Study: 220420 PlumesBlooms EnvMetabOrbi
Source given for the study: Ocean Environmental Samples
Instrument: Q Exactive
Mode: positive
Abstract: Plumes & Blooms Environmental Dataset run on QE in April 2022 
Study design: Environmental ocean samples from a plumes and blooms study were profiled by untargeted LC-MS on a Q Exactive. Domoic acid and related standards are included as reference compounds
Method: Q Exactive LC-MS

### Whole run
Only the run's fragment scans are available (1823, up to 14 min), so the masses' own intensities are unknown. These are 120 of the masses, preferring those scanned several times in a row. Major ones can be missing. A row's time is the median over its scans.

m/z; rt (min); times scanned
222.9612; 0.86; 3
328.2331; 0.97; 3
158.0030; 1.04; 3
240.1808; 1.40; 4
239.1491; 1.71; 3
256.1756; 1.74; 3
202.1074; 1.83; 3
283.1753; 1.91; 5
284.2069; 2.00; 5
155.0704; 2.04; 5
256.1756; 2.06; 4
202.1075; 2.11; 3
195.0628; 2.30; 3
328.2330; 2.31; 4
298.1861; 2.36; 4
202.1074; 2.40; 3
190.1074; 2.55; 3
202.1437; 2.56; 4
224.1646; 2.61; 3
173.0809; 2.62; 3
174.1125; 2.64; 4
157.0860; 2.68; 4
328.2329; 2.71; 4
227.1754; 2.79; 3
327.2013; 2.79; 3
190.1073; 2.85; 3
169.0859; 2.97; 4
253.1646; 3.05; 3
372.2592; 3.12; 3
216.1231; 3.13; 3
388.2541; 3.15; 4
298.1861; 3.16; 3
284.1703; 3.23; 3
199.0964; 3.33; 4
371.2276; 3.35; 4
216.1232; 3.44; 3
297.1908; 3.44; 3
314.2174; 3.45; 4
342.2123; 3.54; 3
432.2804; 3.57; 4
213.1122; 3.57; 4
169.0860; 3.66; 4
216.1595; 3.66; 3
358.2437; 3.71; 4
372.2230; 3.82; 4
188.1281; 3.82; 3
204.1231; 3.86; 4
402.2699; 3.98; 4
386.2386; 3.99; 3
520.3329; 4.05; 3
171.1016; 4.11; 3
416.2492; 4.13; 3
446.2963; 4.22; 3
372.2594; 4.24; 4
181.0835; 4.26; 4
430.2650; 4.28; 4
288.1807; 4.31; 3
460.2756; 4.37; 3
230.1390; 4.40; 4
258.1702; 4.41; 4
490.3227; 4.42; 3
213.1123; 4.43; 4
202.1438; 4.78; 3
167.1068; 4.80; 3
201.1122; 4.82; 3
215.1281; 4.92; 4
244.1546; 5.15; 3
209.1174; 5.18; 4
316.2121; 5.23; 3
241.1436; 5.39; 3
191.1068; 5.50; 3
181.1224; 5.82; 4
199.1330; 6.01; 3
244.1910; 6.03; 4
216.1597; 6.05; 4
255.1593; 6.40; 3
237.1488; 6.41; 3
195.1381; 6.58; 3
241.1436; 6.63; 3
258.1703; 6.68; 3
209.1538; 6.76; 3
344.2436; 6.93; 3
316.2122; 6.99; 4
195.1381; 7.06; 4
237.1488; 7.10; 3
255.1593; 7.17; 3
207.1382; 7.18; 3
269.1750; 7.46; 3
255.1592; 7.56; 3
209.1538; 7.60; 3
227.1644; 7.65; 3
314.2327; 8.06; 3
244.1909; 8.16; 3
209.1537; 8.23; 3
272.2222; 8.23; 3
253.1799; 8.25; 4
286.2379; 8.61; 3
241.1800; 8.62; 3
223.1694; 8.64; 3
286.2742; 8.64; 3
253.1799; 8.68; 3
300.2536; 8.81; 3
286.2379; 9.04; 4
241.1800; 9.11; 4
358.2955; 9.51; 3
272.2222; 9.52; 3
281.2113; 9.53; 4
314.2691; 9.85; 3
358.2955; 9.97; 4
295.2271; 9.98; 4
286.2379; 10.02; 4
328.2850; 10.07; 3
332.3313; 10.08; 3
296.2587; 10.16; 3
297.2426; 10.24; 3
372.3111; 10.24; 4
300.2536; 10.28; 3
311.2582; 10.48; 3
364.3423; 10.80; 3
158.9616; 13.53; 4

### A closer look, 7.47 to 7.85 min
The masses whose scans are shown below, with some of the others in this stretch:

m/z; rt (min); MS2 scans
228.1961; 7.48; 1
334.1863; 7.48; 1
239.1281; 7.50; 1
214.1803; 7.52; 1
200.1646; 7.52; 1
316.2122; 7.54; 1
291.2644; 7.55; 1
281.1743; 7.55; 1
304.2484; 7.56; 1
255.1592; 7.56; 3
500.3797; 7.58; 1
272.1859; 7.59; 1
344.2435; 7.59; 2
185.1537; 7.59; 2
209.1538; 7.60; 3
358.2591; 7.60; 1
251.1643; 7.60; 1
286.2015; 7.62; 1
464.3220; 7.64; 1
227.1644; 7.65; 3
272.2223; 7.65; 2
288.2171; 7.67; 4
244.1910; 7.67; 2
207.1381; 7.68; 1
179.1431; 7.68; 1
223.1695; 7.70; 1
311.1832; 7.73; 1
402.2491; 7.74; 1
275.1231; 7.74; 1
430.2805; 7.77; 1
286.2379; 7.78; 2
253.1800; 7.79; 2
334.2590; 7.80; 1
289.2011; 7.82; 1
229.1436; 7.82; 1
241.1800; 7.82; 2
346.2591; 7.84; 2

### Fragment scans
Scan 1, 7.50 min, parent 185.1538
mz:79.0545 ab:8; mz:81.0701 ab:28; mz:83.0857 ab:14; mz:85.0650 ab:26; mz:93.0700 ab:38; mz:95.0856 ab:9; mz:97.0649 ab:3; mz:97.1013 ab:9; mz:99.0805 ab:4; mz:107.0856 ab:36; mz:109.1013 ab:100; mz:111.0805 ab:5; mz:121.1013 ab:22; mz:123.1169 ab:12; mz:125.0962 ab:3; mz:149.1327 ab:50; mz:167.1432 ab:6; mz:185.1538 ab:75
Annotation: Ion C11H21O2+, likely [M+H]+ of C11H20O2; structure open. Estimated probability 0.91.
Peaks: 79.0545 C6H7+ | 81.0701 C6H9+ (C5H12O2 lost) | 83.0857 C6H11+ (C5H10O2 lost) | 85.0650 C5H9O+ (C6H12O lost) | 93.0700 C7H9+ | 95.0856 C7H11+ (C4H10O2 lost) | 97.1013 C7H13+ (C4H8O2 lost) | 107.0856 C8H11+ | 109.1013 C8H13+ (C3H8O2 lost) | 111.0805 C7H11O+ (C4H10O lost) | 123.1169 C9H15+ (C2H6O2 lost) | 149.1327 C11H17+ (2 H2O lost) | 167.1432 C11H19O+ (H2O lost) | 185.1538 C11H21O2+ (precursor)

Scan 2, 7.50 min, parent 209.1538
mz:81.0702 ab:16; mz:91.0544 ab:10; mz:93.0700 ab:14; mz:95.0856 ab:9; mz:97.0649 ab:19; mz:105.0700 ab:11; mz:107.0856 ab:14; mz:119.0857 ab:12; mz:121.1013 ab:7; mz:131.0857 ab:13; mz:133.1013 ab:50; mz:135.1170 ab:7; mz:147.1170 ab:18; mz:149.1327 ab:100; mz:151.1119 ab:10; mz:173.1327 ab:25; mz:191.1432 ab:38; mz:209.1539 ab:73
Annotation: Composition C13H21O2+; not identified further. Estimated probability 1.00.
Peaks: 81.0702 C6H9+ (C7H12O2 lost) | 91.0544 C7H7+ (C6H14O2 lost) | 93.0700 C7H9+ (C6H12O2 lost) | 95.0856 C7H11+ (C6H10O2 lost) | 97.0649 C6H9O+ (C7H12O lost) | 105.0700 C8H9+ (C5H12O2 lost) | 107.0856 C8H11+ (C5H10O2 lost) | 119.0857 C9H11+ (C4H10O2 lost) | 131.0857 C10H11+ | 135.1170 C10H15+ (C3H6O2 lost) | 147.1170 C11H15+ (C2H6O2 lost) | 149.1327 C11H17+ (C2H4O2 lost) | 151.1119 C10H15O+ (C3H6O lost) | 173.1327 C13H17+ (2 H2O lost) | 191.1432 C13H19O+ (H2O lost) | 209.1539 C13H21O2+ (precursor)

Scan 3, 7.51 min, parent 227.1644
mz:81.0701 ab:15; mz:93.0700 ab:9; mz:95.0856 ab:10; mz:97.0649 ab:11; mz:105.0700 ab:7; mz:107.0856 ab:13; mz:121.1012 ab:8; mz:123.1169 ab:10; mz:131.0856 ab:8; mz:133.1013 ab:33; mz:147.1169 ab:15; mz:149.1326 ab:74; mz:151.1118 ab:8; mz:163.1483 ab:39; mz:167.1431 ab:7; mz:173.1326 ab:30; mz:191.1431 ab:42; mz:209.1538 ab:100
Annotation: Composition C13H23O3+; not identified further. Estimated probability 1.00.
Peaks: 81.0701 C6H9+ (C7H14O3 lost) | 93.0700 C7H9+ (C6H14O3 lost) | 95.0856 C7H11+ (C6H12O3 lost) | 97.0649 C6H9O+ (C7H14O2 lost) | 105.0700 C8H9+ | 107.0856 C8H11+ (C5H12O3 lost) | 123.1169 C9H15+ (C4H8O3 lost) | 131.0856 C10H11+ | 147.1169 C11H15+ | 149.1326 C11H17+ (C2H6O3 lost) | 151.1118 C10H15O+ (C3H8O2 lost) | 163.1483 C12H19+ (CH2O2 + H2O lost) | 167.1431 C11H19O+ (C2H4O2 lost) | 173.1326 C13H17+ (3 H2O lost) | 191.1431 C13H19O+ (2 H2O lost) | 209.1538 C13H21O2+ (H2O lost)

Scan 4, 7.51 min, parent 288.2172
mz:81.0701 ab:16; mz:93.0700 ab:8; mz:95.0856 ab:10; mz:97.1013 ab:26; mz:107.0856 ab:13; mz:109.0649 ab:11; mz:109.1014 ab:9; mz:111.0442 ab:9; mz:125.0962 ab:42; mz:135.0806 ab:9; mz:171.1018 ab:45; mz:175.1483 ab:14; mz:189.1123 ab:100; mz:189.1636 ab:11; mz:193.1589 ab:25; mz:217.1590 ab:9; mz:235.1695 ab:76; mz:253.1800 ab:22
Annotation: Composition C15H30NO4+; not identified further. Estimated probability 1.00.
Peaks: 81.0701 C6H9+ | 93.0700 C7H9+ | 95.0856 C7H11+ (C8H19NO4 lost) | 97.1013 C7H13+ (C8H17NO4 lost) | 107.0856 C8H11+ | 109.0649 C7H9O+ | 109.1014 C8H13+ (C7H17NO4 lost) | 111.0442 C6H7O2+ | 125.0962 C8H13O+ (C7H17NO3 lost) | 135.0806 C9H11O+ | 171.1018 C9H15O3+ (C6H15NO lost) | 175.1483 C13H19+ | 189.1123 C9H17O4+ (C6H13N lost) | 189.1636 C14H21+ | 193.1589 C13H21O+ | 217.1590 C15H21O+ | 235.1695 C15H23O2+ (2 H2O + NH3 lost) | 253.1800 C15H25O3+ (H2O + NH3 lost)

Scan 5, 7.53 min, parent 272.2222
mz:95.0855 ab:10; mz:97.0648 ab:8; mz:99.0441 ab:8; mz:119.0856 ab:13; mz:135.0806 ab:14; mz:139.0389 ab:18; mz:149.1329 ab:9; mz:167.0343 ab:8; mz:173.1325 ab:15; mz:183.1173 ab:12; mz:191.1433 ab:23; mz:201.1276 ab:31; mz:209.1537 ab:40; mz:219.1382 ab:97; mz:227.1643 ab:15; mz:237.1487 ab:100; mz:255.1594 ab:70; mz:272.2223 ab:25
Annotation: Ion C15H30NO3+, likely [M+NH4]+ of C15H26O3; structure open. Some main peaks are unassigned, so the spectrum may be mixed.

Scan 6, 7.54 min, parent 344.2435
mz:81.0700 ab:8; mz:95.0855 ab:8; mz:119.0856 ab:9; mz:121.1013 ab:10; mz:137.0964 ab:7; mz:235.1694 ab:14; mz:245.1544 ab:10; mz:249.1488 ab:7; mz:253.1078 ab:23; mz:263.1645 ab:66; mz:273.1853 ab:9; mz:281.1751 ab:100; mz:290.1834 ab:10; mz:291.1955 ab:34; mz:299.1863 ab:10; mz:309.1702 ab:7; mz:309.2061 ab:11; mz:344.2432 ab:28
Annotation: Ion C18H34NO5+, likely [M+NH4]+ of C18H30O5; structure open. Estimated probability 0.97.
Peaks: 81.0700 C6H9+ | 95.0855 C7H11+ | 119.0856 C9H11+ | 137.0964 C9H13O+ | 235.1694 C15H23O2+ | 245.1544 C16H21O2+ | 249.1488 C15H21O3+ | 263.1645 C16H23O3+ | 273.1853 C18H25O2+ | 281.1751 C16H25O4+ | 291.1955 C18H27O3+ (2 H2O + NH3 lost) | 299.1863 C16H27O5+ (C2H7N lost) | 309.2061 C18H29O4+ (H2O + NH3 lost) | 344.2432 C18H34NO5+ (precursor)

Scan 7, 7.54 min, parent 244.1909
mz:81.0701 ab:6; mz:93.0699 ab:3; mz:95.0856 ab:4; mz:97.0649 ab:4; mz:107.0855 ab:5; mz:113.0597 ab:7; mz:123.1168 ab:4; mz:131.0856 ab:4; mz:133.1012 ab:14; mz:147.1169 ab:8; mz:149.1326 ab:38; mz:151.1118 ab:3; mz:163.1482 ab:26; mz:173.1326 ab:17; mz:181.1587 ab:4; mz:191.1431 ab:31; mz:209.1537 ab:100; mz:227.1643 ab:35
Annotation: Composition C13H26NO3+; not identified further. Estimated probability 1.00.
Peaks: 81.0701 C6H9+ (C7H17NO3 lost) | 95.0856 C7H11+ (C6H15NO3 lost) | 97.0649 C6H9O+ (C7H17NO2 lost) | 107.0855 C8H11+ | 113.0597 C6H9O2+ (C7H17NO lost) | 147.1169 C11H15+ | 149.1326 C11H17+ | 163.1482 C12H19+ | 173.1326 C13H17+ | 191.1431 C13H19O+ (2 H2O + NH3 lost) | 209.1537 C13H21O2+ (H2O + NH3 lost) | 227.1643 C13H23O3+ (NH3 lost)

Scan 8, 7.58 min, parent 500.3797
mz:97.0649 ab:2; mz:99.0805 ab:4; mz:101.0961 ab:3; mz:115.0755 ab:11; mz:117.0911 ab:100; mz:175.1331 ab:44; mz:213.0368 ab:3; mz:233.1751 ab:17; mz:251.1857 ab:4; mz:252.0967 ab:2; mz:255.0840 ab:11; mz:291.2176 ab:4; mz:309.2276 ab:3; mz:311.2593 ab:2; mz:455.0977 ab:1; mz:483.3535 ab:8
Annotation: Likely PPG (8), CC(O)COC(C)COC(C)COC(C)COC(C)COC(C)COC(C)COC(C)CO (C24H50O9, [M+NH4]+). Estimated probability 0.77.
Possible structures for C24H50O9 [M+NH4]+ (probability): PPG (8), CC(O)COC(C)COC(C)COC(C)COC(C)COC(C)COC(C)COC(C)CO, p=77% | OCCCOCCCOCCCOCCCOCCCOCCCOCCCOCCCO, p=5% | CC(O)COC(C)COC(C)COC(C)COCC(C)OCC(C)OCC(C)OCC(C)O, p=4% | not listed, p=14%
Peaks: 115.0755 C6H11O2+ | 117.0911 C6H13O2+ | 175.1331 C9H19O3+ | 233.1751 C12H25O4+ | 251.1857 C12H27O5+ | 483.3535 C24H51O9+ (NH3 lost)

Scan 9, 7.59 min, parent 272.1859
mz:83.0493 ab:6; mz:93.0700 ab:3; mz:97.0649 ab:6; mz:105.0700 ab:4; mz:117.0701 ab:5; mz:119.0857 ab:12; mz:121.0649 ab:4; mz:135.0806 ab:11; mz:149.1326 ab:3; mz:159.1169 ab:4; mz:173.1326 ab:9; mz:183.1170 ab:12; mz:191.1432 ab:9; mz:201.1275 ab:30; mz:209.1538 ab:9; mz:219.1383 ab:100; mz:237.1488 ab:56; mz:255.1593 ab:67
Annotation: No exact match. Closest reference: Isolactarorufin, CC1(C)CC2C(C1)C(C)(O)C13CC1(COC3=O)C2O ([M+NH4]+ 284.1856), shifted by -12.0000 (-C). That gives C14H22O4 ([M+NH4]+). The formula is firmer than the structure.
Peaks: 83.0493 C5H7O+ (C9H19NO3 lost) | 93.0700 C7H9+ (C7H17NO4 lost) | 97.0649 C6H9O+ (C8H17NO3 lost) | 105.0700 C8H9+ | 117.0701 C9H9+ | 119.0857 C9H11+ | 121.0649 C8H9O+ | 135.0806 C9H11O+ | 149.1326 C11H17+ (C3H9NO4 lost) | 159.1169 C12H15+ | 173.1326 C13H17+ | 191.1432 C13H19O+ | 201.1275 C14H17O+ | 209.1538 C13H21O2+ (CH5NO2 lost) | 219.1383 C14H19O2+ (2 H2O + NH3 lost) | 237.1488 C14H21O3+ (H2O + NH3 lost) | 255.1593 C14H23O4+ (NH3 lost)

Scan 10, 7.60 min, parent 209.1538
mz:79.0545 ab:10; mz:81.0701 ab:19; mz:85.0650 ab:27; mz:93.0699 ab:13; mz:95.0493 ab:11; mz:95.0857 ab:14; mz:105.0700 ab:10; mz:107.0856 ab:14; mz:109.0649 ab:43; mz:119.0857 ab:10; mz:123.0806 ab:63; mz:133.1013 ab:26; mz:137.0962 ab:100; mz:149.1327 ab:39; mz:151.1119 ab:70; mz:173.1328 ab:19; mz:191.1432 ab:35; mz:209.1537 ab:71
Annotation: Composition C13H21O2+; not identified further. Estimated probability 1.00.
Peaks: 79.0545 C6H7+ (C7H14O2 lost) | 81.0701 C6H9+ (C7H12O2 lost) | 85.0650 C5H9O+ (C8H12O lost) | 93.0699 C7H9+ (C6H12O2 lost) | 95.0493 C6H7O+ (C7H14O lost) | 95.0857 C7H11+ (C6H10O2 lost) | 105.0700 C8H9+ (C5H12O2 lost) | 107.0856 C8H11+ (C5H10O2 lost) | 109.0649 C7H9O+ (C6H12O lost) | 119.0857 C9H11+ (C4H10O2 lost) | 123.0806 C8H11O+ (C5H10O lost) | 137.0962 C9H13O+ (C4H8O lost) | 149.1327 C11H17+ (C2H4O2 lost) | 151.1119 C10H15O+ (C3H6O lost) | 173.1328 C13H17+ (2 H2O lost) | 191.1432 C13H19O+ (H2O lost) | 209.1537 C13H21O2+ (precursor)

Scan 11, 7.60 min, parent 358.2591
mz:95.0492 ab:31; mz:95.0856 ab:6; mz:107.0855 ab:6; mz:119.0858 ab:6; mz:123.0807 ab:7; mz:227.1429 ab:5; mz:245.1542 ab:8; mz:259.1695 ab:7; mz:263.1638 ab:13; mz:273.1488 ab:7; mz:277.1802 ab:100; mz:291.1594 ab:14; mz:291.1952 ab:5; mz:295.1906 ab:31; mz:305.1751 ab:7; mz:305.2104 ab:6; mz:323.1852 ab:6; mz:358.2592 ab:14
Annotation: Ion C19H36NO5+, likely [M+NH4]+ of C19H32O5; structure open. Estimated probability 0.93.
Possible structures for C19H32O5 [M+NH4]+ (probability): COC(=O)CCCCCCCCCCC1(OC)OC(=O)C(C)=C1C, p=10% | CCOC(=O)CCCCCCCCCCC1(O)OC(=O)C(C)=C1C (in silico), p=7% | not listed, p=83%
Peaks: 95.0492 C6H7O+ | 95.0856 C7H11+ | 107.0855 C8H11+ | 119.0858 C9H11+ | 123.0807 C8H11O+ | 227.1429 C16H19O+ | 245.1542 C16H21O2+ | 259.1695 C17H23O2+ | 263.1638 C16H23O3+ | 277.1802 C17H25O3+ | 291.1952 C18H27O3+ | 295.1906 C17H27O4+ | 358.2592 C19H36NO5+ (precursor)

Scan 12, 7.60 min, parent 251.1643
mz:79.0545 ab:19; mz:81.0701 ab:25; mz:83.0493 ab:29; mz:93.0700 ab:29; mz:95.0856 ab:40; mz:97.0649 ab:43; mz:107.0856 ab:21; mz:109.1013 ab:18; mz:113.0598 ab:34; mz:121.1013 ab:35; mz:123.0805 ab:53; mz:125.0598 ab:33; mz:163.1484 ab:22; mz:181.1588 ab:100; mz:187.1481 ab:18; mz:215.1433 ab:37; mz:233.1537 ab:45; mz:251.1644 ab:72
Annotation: Composition C15H23O3+; not identified further. Estimated probability 1.00.
Peaks: 79.0545 C6H7+ (C9H16O3 lost) | 81.0701 C6H9+ (C9H14O3 lost) | 83.0493 C5H7O+ (C10H16O2 lost) | 93.0700 C7H9+ (C8H14O3 lost) | 95.0856 C7H11+ (C8H12O3 lost) | 97.0649 C6H9O+ (C9H14O2 lost) | 107.0856 C8H11+ (C7H12O3 lost) | 109.1013 C8H13+ (C7H10O3 lost) | 113.0598 C6H9O2+ (C9H14O lost) | 123.0805 C8H11O+ (C7H12O2 lost) | 125.0598 C7H9O2+ (C8H14O lost) | 163.1484 C12H19+ (C3H4O3 lost) | 181.1588 C12H21O+ (C3H2O2 lost) | 187.1481 C14H19+ (CH2O2 + H2O lost) | 215.1433 C15H19O+ (2 H2O lost) | 233.1537 C15H21O2+ (H2O lost) | 251.1644 C15H23O3+ (precursor)

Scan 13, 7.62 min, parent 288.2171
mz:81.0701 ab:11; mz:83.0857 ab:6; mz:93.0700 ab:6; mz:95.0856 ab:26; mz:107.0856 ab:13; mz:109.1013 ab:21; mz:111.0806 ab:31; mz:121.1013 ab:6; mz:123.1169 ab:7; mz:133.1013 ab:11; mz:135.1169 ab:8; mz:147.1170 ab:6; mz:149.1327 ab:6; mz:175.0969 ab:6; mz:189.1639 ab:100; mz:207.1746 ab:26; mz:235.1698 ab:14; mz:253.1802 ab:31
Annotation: Ion C15H30NO4+, likely [M+NH4]+ of C15H26O4; structure open. Estimated probability 0.98.
Peaks: 81.0701 C6H9+ | 83.0857 C6H11+ | 93.0700 C7H9+ | 95.0856 C7H11+ (C8H19NO4 lost) | 107.0856 C8H11+ | 109.1013 C8H13+ (C7H17NO4 lost) | 111.0806 C7H11O+ (C8H19NO3 lost) | 123.1169 C9H15+ (C6H15NO4 lost) | 135.1169 C10H15+ | 147.1170 C11H15+ | 149.1327 C11H17+ | 175.0969 C8H15O4+ (C7H15N lost) | 189.1639 C14H21+ | 207.1746 C14H23O+ | 235.1698 C15H23O2+ (2 H2O + NH3 lost) | 253.1802 C15H25O3+ (H2O + NH3 lost)

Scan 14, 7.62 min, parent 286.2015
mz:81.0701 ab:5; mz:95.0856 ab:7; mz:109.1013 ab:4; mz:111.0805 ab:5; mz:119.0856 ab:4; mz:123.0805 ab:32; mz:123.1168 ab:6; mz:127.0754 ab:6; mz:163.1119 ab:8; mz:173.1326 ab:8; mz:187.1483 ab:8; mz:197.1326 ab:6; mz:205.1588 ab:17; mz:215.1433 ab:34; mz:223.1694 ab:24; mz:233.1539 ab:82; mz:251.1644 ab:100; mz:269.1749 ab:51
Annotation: Level 3: related to the [M+NH4]+ ion of Isolactarorufin, CC1(C)CC2C(C1)C(C)(O)C13CC1(COC3=O)C2O, with +H2 (+2.0157 Da). That gives C15H24O4 ([M+NH4]+). Likely change: two more hydrogens (a reduced form). Treat the relationship as a lead only.
Peaks: 81.0701 C6H9+ | 95.0856 C7H11+ (C8H17NO4 lost) | 109.1013 C8H13+ (C7H15NO4 lost) | 111.0805 C7H11O+ (C8H17NO3 lost) | 119.0856 C9H11+ | 123.0805 C8H11O+ (C7H17NO3 lost) | 123.1168 C9H15+ (C6H13NO4 lost) | 173.1326 C13H17+ | 187.1483 C14H19+ | 205.1588 C14H21O+ | 215.1433 C15H19O+ | 223.1694 C14H23O2+ (CH5NO2 lost) | 233.1539 C15H21O2+ (2 H2O + NH3 lost) | 251.1644 C15H23O3+ (H2O + NH3 lost) | 269.1749 C15H25O4+ (NH3 lost)

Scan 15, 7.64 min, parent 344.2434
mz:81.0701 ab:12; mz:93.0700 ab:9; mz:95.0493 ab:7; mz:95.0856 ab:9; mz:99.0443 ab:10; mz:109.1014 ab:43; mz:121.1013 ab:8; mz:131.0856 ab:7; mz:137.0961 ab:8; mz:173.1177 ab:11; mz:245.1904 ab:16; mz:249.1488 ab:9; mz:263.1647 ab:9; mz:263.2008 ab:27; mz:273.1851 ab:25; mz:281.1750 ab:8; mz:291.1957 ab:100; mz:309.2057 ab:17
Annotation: Composition C18H34NO5+; not identified further. Estimated probability 1.00.
Peaks: 81.0701 C6H9+ | 93.0700 C7H9+ | 95.0493 C6H7O+ | 95.0856 C7H11+ | 99.0443 C5H7O2+ | 109.1014 C8H13+ | 131.0856 C10H11+ | 137.0961 C9H13O+ | 173.1177 C9H17O3+ (C9H17NO2 lost) | 245.1904 C17H25O+ | 249.1488 C15H21O3+ | 263.1647 C16H23O3+ | 263.2008 C17H27O2+ | 273.1851 C18H25O2+ | 281.1750 C16H25O4+ | 291.1957 C18H27O3+ (2 H2O + NH3 lost) | 309.2057 C18H29O4+ (H2O + NH3 lost)

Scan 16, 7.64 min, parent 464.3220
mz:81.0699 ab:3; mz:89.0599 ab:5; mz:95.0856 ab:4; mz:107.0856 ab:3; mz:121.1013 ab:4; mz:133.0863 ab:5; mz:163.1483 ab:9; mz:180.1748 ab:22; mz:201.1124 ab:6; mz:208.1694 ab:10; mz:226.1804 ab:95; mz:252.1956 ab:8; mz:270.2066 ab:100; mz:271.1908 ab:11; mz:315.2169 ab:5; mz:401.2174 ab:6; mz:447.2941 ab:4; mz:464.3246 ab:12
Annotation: Tentative formulas, best first: C23H46NO8+, score 0.90. If right, neutral C23H42O8, [M+NH4]+. Under C23H46NO8+: assigned ions: 315.2169 C17H31O5+, 271.1908 C15H27O4+, 270.2066 C15H28NO3+, 252.1956 C15H26NO2+, 226.1804 C13H24NO2+, 208.1694 C13H22NO+, 201.1124 C10H17O4+, 180.1748 C12H22N+, 163.1483 C12H19+, 95.0856 C7H11+, 89.0599 C4H9O2+.

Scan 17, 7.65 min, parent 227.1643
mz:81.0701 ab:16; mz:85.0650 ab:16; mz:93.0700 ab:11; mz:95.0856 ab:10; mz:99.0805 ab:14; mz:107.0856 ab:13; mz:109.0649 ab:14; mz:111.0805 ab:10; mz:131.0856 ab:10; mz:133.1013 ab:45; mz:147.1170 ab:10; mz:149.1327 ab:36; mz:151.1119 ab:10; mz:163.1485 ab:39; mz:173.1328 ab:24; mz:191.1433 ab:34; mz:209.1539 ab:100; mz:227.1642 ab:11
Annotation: Composition C13H23O3+; not identified further. Estimated probability 1.00.
Peaks: 81.0701 C6H9+ (C7H14O3 lost) | 85.0650 C5H9O+ (C8H14O2 lost) | 93.0700 C7H9+ (C6H14O3 lost) | 95.0856 C7H11+ (C6H12O3 lost) | 99.0805 C6H11O+ (C7H12O2 lost) | 107.0856 C8H11+ (C5H12O3 lost) | 109.0649 C7H9O+ (C6H14O2 lost) | 111.0805 C7H11O+ (C6H12O2 lost) | 131.0856 C10H11+ | 147.1170 C11H15+ | 149.1327 C11H17+ (C2H6O3 lost) | 151.1119 C10H15O+ (C3H8O2 lost) | 163.1485 C12H19+ (CH2O2 + H2O lost) | 173.1328 C13H17+ (3 H2O lost) | 191.1433 C13H19O+ (2 H2O lost) | 209.1539 C13H21O2+ (H2O lost) | 227.1642 C13H23O3+ (precursor)

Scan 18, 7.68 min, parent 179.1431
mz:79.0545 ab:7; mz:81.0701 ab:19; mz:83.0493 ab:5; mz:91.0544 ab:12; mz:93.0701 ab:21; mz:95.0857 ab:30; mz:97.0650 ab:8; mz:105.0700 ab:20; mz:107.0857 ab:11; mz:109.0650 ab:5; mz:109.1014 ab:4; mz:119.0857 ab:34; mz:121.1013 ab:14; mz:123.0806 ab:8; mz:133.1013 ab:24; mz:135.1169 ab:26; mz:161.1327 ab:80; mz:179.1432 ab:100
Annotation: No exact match. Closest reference: 10-Hydroxydecanoic acid, O=C(O)CCCCCCCCCO ([M+H-2H2O]+ 153.1274), shifted by +26.0157 (+C2H2). That gives C12H19O+. Suggests C2H2 more (two carbons and a double bond). The formula is firmer than the structure.
Peaks: 79.0545 C6H7+ (C6H12O lost) | 81.0701 C6H9+ (C6H10O lost) | 83.0493 C5H7O+ (C7H12 lost) | 91.0544 C7H7+ (C5H12O lost) | 93.0701 C7H9+ (C5H10O lost) | 95.0857 C7H11+ (C5H8O lost) | 97.0650 C6H9O+ (C6H10 lost) | 105.0700 C8H9+ (C4H10O lost) | 107.0857 C8H11+ (C4H8O lost) | 109.0650 C7H9O+ (C5H10 lost) | 109.1014 C8H13+ (C4H6O lost) | 119.0857 C9H11+ (C3H8O lost) | 123.0806 C8H11O+ (C4H8 lost) | 135.1169 C10H15+ (C2H4O lost) | 161.1327 C12H17+ (H2O lost) | 179.1432 C12H19O+ (precursor)

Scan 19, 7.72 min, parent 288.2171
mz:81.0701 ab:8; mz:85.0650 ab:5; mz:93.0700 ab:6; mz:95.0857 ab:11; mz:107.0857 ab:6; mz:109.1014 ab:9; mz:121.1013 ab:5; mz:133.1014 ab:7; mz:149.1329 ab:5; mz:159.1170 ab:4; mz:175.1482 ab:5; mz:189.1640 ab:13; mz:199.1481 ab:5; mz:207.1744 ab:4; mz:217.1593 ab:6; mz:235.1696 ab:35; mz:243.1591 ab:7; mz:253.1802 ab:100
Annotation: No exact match. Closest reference: Isolactarorufin, CC1(C)CC2C(C1)C(C)(O)C13CC1(COC3=O)C2O ([M+NH4]+ 284.1856), shifted by +4.0313 (+H4). Likely C15H26O4, observed as [M+NH4]+. The formula is firmer than the structure.
Peaks: 81.0701 C6H9+ | 93.0700 C7H9+ | 95.0857 C7H11+ (C8H19NO4 lost) | 107.0857 C8H11+ | 109.1014 C8H13+ (C7H17NO4 lost) | 149.1329 C11H17+ | 159.1170 C12H15+ | 175.1482 C13H19+ | 189.1640 C14H21+ | 207.1744 C14H23O+ | 217.1593 C15H21O+ | 235.1696 C15H23O2+ (2 H2O + NH3 lost) | 253.1802 C15H25O3+ (H2O + NH3 lost)

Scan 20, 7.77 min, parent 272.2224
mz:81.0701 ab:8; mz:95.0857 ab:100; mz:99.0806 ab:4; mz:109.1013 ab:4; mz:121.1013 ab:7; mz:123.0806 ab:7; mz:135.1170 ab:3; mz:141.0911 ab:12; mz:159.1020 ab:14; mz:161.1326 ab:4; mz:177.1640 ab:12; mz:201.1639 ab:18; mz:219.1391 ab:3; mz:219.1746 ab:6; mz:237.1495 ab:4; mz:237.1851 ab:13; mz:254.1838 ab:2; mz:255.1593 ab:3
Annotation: Composition C15H30NO3+; not identified further. Estimated probability 1.00.
Peaks: 81.0701 C6H9+ (C9H21NO3 lost) | 95.0857 C7H11+ (C8H19NO3 lost) | 123.0806 C8H11O+ | 141.0911 C8H13O2+ (C7H17NO lost) | 159.1020 C8H15O3+ (C7H15N lost) | 161.1326 C12H17+ | 177.1640 C13H21+ | 201.1639 C15H21+ | 219.1746 C15H23O+ (2 H2O + NH3 lost) | 237.1851 C15H25O2+ (H2O + NH3 lost)

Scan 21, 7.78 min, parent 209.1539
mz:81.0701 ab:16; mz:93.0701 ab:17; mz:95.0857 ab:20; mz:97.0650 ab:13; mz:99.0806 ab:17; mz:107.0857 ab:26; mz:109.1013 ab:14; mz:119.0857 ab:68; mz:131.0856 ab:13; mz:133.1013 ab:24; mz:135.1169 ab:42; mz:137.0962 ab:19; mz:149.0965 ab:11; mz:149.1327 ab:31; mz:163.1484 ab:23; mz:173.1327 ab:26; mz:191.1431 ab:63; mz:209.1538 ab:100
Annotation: Composition C13H21O2+; not identified further. Estimated probability 1.00.
Peaks: 81.0701 C6H9+ (C7H12O2 lost) | 93.0701 C7H9+ (C6H12O2 lost) | 95.0857 C7H11+ (C6H10O2 lost) | 97.0650 C6H9O+ (C7H12O lost) | 99.0806 C6H11O+ (C7H10O lost) | 107.0857 C8H11+ (C5H10O2 lost) | 109.1013 C8H13+ (C5H8O2 lost) | 119.0857 C9H11+ (C4H10O2 lost) | 131.0856 C10H11+ | 135.1169 C10H15+ (C3H6O2 lost) | 137.0962 C9H13O+ (C4H8O lost) | 149.0965 C10H13O+ (C3H8O lost) | 149.1327 C11H17+ (C2H4O2 lost) | 163.1484 C12H19+ (CH2O2 lost) | 173.1327 C13H17+ (2 H2O lost) | 191.1431 C13H19O+ (H2O lost) | 209.1538 C13H21O2+ (precursor)

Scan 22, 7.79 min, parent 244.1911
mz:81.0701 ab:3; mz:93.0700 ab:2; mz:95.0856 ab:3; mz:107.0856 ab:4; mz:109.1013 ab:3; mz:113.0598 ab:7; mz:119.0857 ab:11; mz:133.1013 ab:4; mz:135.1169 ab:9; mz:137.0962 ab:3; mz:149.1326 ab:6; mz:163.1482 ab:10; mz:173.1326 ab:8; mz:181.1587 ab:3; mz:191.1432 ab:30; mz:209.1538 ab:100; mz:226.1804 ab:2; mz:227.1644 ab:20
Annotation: Ion C13H26NO3+, likely [M+NH4]+ of C13H22O3; structure open. Estimated probability 0.97.
Peaks: 107.0856 C8H11+ | 113.0598 C6H9O2+ (C7H17NO lost) | 119.0857 C9H11+ | 135.1169 C10H15+ | 149.1326 C11H17+ | 163.1482 C12H19+ | 173.1326 C13H17+ | 191.1432 C13H19O+ (2 H2O + NH3 lost) | 209.1538 C13H21O2+ (H2O + NH3 lost) | 227.1644 C13H23O3+ (NH3 lost)

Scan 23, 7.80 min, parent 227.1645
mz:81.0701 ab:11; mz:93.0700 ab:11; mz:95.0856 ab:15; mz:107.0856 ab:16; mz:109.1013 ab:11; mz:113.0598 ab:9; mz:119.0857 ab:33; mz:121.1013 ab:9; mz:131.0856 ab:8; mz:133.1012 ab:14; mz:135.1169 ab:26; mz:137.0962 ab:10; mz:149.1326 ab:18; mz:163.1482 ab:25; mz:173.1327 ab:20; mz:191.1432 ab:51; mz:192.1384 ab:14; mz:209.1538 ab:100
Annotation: Appears at about the same time as scan 22, and together they fit one molecule, C13H22O3, as [M+NH4]+ there and [M+H]+ here. That would make the ion C13H23O3+.
Peaks: 81.0701 C6H9+ (C7H14O3 lost) | 93.0700 C7H9+ (C6H14O3 lost) | 95.0856 C7H11+ (C6H12O3 lost) | 107.0856 C8H11+ (C5H12O3 lost) | 109.1013 C8H13+ (C5H10O3 lost) | 113.0598 C6H9O2+ (C7H14O lost) | 119.0857 C9H11+ | 131.0856 C10H11+ | 135.1169 C10H15+ (C3H8O3 lost) | 137.0962 C9H13O+ (C4H10O2 lost) | 149.1326 C11H17+ (C2H6O3 lost) | 163.1482 C12H19+ (CH2O2 + H2O lost) | 173.1327 C13H17+ (3 H2O lost) | 191.1432 C13H19O+ (2 H2O lost) | 209.1538 C13H21O2+ (H2O lost)

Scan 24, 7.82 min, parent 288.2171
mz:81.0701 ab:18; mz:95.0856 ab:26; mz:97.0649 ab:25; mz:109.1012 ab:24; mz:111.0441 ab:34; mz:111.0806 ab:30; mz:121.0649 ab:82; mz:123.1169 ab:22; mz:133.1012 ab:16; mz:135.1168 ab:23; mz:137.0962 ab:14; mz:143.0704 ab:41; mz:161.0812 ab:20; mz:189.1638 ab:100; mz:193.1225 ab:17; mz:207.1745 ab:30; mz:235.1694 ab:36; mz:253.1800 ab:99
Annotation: Ion C15H30NO4+, likely [M+NH4]+ of C15H26O4; structure open. Estimated probability 0.98.
Peaks: 81.0701 C6H9+ | 95.0856 C7H11+ (C8H19NO4 lost) | 97.0649 C6H9O+ (C9H21NO3 lost) | 109.1012 C8H13+ (C7H17NO4 lost) | 111.0441 C6H7O2+ | 111.0806 C7H11O+ (C8H19NO3 lost) | 121.0649 C8H9O+ | 123.1169 C9H15+ (C6H15NO4 lost) | 135.1168 C10H15+ | 137.0962 C9H13O+ | 143.0704 C7H11O3+ (C8H19NO lost) | 161.0812 C7H13O4+ (C8H17N lost) | 189.1638 C14H21+ | 193.1225 C12H17O2+ | 207.1745 C14H23O+ | 235.1694 C15H23O2+ (2 H2O + NH3 lost) | 253.1800 C15H25O3+ (H2O + NH3 lost)

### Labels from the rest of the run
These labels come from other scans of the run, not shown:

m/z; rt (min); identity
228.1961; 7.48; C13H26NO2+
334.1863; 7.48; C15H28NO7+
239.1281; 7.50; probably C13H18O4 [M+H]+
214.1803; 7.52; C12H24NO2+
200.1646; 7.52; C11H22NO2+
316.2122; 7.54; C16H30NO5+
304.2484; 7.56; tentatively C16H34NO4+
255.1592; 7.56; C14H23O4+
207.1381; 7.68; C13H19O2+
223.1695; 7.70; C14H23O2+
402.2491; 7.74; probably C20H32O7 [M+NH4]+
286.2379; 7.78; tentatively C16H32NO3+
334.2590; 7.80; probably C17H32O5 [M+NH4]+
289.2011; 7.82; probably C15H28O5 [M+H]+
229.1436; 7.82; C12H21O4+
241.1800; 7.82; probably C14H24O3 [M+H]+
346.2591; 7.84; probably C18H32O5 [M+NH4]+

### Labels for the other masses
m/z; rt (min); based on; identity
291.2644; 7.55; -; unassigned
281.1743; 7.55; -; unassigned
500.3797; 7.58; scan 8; likely PPG (8), C24H50O9 [M+NH4]+, usually a lab contaminant
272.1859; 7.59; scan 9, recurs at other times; probably C14H22O4 [M+NH4]+ (perhaps background, or a peak's tail)
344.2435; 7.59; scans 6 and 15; probably C18H30O5 [M+NH4]+
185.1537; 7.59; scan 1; probably C11H20O2 [M+H]+
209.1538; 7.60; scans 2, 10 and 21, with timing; probably [M+H-H2O]+ of the molecule that gives 244.1910 (C13H22O3)
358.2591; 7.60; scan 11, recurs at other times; probably C19H32O5 [M+NH4]+ (perhaps background, or a peak's tail)
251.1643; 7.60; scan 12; C15H23O3+
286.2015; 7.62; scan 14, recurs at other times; probably C15H24O4 [M+NH4]+ (perhaps background, or a peak's tail)
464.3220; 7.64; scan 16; unassigned
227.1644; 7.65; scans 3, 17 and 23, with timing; probably [M+H]+ of the molecule that gives 244.1910 (C13H22O3)
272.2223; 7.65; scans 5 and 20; probably C15H26O3 [M+NH4]+ (the spectrum may be mixed)
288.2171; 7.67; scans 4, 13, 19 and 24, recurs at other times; probably C15H26O4 [M+NH4]+ (perhaps background, or a peak's tail)
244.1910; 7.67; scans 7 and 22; probably C13H22O3 [M+NH4]+
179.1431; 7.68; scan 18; C12H19O+
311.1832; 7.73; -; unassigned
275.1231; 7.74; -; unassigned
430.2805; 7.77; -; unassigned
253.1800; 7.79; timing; probably [M+H-2H2O]+ of the molecule that gives 289.2011 (C15H28O5)

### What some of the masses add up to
- At 7.67 min, 3 masses probably come from one molecule, C13H22O3: 244.1910 [M+NH4]+, 227.1644 [M+H]+ and 209.1538 [M+H-H2O]+.
- At 7.82 min, 2 masses probably come from one molecule, C15H28O5: 289.2011 [M+H]+ and 253.1800 [M+H-2H2O]+.